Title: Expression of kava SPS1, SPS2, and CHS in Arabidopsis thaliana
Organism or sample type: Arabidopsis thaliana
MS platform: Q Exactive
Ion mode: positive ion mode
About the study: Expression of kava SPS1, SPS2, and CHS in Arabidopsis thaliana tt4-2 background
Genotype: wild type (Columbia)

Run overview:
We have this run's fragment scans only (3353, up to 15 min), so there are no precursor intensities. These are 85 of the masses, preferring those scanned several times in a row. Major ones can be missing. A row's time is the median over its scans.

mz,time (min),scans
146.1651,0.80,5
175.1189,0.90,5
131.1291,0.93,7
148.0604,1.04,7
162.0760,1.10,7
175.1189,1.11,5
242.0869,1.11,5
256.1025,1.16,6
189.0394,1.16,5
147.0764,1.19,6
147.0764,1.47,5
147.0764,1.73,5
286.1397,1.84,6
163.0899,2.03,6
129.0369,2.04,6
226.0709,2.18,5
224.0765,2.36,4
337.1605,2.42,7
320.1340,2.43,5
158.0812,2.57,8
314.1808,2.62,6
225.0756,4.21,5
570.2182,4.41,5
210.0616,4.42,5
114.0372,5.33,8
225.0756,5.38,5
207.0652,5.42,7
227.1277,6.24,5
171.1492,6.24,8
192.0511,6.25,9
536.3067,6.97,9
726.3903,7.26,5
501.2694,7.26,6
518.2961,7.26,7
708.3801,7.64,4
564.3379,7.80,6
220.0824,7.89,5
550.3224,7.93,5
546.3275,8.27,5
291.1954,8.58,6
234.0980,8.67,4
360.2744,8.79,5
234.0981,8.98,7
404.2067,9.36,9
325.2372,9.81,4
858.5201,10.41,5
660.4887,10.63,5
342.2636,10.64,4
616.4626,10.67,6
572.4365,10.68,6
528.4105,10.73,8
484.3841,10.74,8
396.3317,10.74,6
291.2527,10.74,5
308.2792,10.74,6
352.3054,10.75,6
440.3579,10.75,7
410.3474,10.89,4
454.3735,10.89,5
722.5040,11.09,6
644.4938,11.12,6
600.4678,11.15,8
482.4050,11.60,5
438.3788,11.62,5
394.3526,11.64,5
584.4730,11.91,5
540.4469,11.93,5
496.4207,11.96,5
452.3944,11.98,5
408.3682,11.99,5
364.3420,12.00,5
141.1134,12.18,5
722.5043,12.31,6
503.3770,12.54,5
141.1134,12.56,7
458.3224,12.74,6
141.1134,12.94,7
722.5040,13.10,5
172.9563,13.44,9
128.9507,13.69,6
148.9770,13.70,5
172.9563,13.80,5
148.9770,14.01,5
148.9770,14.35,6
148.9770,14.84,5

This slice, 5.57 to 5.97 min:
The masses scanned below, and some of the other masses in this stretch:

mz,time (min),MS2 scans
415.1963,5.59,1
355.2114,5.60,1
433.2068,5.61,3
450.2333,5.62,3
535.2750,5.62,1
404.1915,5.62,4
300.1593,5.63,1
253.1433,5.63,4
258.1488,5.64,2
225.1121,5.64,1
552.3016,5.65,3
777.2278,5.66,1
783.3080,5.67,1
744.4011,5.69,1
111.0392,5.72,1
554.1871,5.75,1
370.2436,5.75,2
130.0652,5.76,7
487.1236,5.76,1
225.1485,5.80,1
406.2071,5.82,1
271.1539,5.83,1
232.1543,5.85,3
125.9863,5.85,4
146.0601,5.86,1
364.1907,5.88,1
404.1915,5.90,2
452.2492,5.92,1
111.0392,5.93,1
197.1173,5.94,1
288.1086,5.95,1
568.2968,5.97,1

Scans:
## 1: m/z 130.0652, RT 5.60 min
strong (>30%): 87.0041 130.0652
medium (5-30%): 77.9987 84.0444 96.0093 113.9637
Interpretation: Tentative composition C9H8N+.

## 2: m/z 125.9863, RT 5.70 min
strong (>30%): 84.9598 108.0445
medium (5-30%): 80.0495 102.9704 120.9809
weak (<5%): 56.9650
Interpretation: Reads as calcium adduct ion (CaC3H4NO2+). Estimated probability 0.65.

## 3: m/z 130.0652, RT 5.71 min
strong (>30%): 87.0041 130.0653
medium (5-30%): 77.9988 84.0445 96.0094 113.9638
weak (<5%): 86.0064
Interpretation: Tentative composition C9H8N+. Some main peaks are unassigned, so the spectrum may be mixed.

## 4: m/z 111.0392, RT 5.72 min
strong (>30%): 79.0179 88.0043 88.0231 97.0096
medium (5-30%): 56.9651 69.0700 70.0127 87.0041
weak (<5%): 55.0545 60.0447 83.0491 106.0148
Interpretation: No annotation.

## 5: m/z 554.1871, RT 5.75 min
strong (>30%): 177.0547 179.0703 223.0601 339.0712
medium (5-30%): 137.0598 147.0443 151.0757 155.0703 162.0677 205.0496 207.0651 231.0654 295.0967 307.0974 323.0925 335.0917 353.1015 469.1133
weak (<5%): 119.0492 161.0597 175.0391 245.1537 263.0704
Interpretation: Likely formula C25H28O13 ([M+NH4]+, ion C25H32NO13+). Estimated probability 0.97.
Assigned peaks:
  469.1133 = C24H21O10+
  339.0712 = C15H15O9+
  295.0967 = C18H15O4+
  263.0704 = C17H11O3+
  231.0654 = C13H11O4+
  223.0601 = C11H11O5+
  207.0651 = C11H11O4+
  205.0496 = C11H9O4+
  179.0703 = C10H11O3+
  177.0547 = C10H9O3+
  175.0391 = C10H7O3+
  155.0703 = C8H11O3+
  151.0757 = C9H11O2+
  147.0443 = C9H7O2+
  137.0598 = C8H9O2+
  119.0492 = C8H7O+

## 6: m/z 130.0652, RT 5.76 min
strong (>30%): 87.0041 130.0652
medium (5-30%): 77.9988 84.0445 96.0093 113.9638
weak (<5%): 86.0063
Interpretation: Tentative composition C9H8N+. Some main peaks are unassigned, so the spectrum may be mixed.

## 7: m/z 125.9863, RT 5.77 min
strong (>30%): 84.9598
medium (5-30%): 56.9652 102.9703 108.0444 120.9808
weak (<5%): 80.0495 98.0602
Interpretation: Reads as calcium adduct ion (CaC3H4NO2+). Estimated probability 0.65.

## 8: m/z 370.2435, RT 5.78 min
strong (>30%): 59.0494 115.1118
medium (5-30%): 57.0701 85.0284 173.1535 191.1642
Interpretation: Likely formula C16H32O8 ([M+NH4]+, ion C16H36NO8+). Estimated probability 0.99. Likely class: Organooxygen compounds.
Structure candidates for C16H32O8 [M+NH4]+, most likely first:
  CCCCOCC(C)OCC(C)OC1OC(CO)C(O)C(O)C1O (in silico), p=0.17
  other, p=0.83
Assigned peaks:
  191.1642 = C10H23O3+ (C6H13NO5 lost)
  173.1535 = C10H21O2+ (C6H15NO6 lost)
  115.1118 = C7H15O+
  85.0284 = C4H5O2+
  59.0494 = C3H7O+
  57.0701 = C4H9+

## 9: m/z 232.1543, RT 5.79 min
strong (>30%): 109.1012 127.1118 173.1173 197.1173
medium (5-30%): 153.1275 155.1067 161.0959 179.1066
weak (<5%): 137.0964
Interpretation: The ion is C11H22NO4+. Estimated probability 1.00.
Assigned peaks:
  197.1173 = C11H17O3+ (H2O + NH3 lost)
  179.1066 = C11H15O2+ (2 H2O + NH3 lost)
  173.1173 = C9H17O3+ (C2H5NO lost)
  161.0959 = C11H13O+
  155.1067 = C9H15O2+ (C2H7NO2 lost)
  153.1275 = C10H17O+ (CH5NO3 lost)
  127.1118 = C8H15O+ (C3H7NO3 lost)
  109.1012 = C8H13+ (C3H9NO4 lost)

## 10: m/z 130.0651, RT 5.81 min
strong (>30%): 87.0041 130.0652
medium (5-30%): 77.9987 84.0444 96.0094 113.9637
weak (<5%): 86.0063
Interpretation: Tentative composition C9H8N+. Possibly formed in the source. Some main peaks are unassigned, so the spectrum may be mixed.

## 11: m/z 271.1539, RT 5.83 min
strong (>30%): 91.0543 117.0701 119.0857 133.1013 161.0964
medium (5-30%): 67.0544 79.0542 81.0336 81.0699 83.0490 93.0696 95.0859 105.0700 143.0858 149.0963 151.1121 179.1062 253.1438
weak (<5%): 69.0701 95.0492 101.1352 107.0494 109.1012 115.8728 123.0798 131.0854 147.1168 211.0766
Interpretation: The ion is C14H23O5+. Estimated probability 0.99.
Assigned peaks:
  253.1438 = C14H21O4+ (H2O lost)
  179.1062 = C11H15O2+ (C3H8O3 lost)
  161.0964 = C11H13O+
  151.1121 = C10H15O+ (C4H8O4 lost)
  149.0963 = C10H13O+ (C4H10O4 lost)
  143.0858 = C11H11+
  133.1013 = C10H13+ (C4H10O5 lost)
  131.0854 = C10H11+
  123.0798 = C8H11O+ (C6H12O4 lost)
  119.0857 = C9H11+ (C5H12O5 lost)
  117.0701 = C9H9+
  109.1012 = C8H13+ (C6H10O5 lost)
  105.0700 = C8H9+ (C6H14O5 lost)
  95.0859 = C7H11+ (C7H12O5 lost)
  95.0492 = C6H7O+ (C8H16O4 lost)
  93.0696 = C7H9+ (C7H14O5 lost)
  91.0543 = C7H7+ (C7H16O5 lost)
  83.0490 = C5H7O+ (C9H16O4 lost)
  81.0699 = C6H9+ (C8H14O5 lost)
  81.0336 = C5H5O+ (C9H18O4 lost)
  79.0542 = C6H7+ (C8H16O5 lost)
  67.0544 = C5H7+

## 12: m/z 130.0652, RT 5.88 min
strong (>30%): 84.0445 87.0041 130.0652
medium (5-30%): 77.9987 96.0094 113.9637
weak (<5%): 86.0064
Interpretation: Tentative composition C9H8N+. Possibly formed in the source. Some main peaks are unassigned, so the spectrum may be mixed.

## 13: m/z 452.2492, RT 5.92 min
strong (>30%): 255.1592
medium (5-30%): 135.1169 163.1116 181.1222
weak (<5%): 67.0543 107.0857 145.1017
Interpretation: Level 4: C20H34O10 | [M+NH4]+.
Assigned peaks:
  255.1592 = C14H23O4+ (C6H15NO6 lost)
  181.1222 = C11H17O2+
  163.1116 = C11H15O+
  145.1017 = C11H13+
  135.1169 = C10H15+

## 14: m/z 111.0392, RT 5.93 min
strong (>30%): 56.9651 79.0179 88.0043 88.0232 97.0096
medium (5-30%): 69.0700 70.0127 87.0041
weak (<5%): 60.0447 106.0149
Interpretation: Unassigned.

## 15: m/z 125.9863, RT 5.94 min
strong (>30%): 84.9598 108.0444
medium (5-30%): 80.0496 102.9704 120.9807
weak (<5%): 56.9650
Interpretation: Reads as calcium adduct ion (CaC3H4NO2+). Estimated probability 0.65.

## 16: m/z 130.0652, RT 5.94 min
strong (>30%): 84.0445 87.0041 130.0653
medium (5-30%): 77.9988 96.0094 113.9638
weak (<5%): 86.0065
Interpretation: Tentative composition C9H8N+. Possibly formed in the source. Some main peaks are unassigned, so the spectrum may be mixed.

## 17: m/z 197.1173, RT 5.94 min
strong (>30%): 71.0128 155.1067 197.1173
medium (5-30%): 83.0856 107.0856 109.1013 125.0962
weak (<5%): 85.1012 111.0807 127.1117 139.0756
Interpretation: The ion is C11H17O3+. Estimated probability 1.00.
Assigned peaks:
  197.1173 = C11H17O3+ precursor
  155.1067 = C9H15O2+ (C2H2O lost)
  139.0756 = C8H11O2+ (C3H6O lost)
  127.1117 = C8H15O+ (C3H2O2 lost)
  125.0962 = C8H13O+ (C3H4O2 lost)
  109.1013 = C8H13+ (C3H4O3 lost)
  107.0856 = C8H11+ (C3H6O3 lost)
  85.1012 = C6H13+ (C5H4O3 lost)
  83.0856 = C6H11+ (C5H6O3 lost)
  71.0128 = C3H3O2+ (C8H14O lost)

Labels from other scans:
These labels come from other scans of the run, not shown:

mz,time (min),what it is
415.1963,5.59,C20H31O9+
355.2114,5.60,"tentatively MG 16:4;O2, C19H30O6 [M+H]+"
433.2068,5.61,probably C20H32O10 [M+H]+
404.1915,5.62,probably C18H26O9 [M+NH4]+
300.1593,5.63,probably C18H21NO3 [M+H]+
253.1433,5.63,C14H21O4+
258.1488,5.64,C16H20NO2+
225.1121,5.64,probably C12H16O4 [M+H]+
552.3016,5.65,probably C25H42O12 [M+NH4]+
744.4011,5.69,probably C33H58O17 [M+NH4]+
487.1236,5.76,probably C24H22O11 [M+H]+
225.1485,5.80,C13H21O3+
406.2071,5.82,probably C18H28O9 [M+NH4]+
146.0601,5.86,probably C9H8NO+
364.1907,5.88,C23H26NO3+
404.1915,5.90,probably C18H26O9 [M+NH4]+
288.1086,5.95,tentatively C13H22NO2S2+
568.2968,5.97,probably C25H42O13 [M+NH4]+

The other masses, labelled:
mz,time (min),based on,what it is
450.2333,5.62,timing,probably [M+NH4]+ of the molecule that gives 433.2068 (C20H32O10)
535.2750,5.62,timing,probably [M+H]+ of the molecule that gives 552.3016 (C25H42O12)
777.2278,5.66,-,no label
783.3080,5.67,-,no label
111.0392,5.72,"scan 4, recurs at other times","no label (perhaps background, or a peak's tail)"
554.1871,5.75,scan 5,probably C25H28O13 [M+NH4]+
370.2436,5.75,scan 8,probably C16H32O8 [M+NH4]+
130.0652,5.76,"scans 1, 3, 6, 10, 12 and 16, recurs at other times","tentatively C9H8N+ (perhaps background, or a peak's tail)"
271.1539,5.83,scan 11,C14H23O5+
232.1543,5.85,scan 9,C11H22NO4+
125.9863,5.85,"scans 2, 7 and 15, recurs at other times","probably a calcium adduct ion (perhaps background, or a peak's tail)"
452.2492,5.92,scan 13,probably C20H34O10 [M+NH4]+
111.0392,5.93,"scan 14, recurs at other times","no label (perhaps background, or a peak's tail)"
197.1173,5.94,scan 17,C11H17O3+

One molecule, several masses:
- At 5.61 min, 2 masses probably come from one molecule, C20H32O10: 433.2068 [M+H]+ and 450.2333 [M+NH4]+.
- At 5.65 min, 2 masses probably come from one molecule, C25H42O12: 552.3016 [M+NH4]+ and 535.2750 [M+H]+.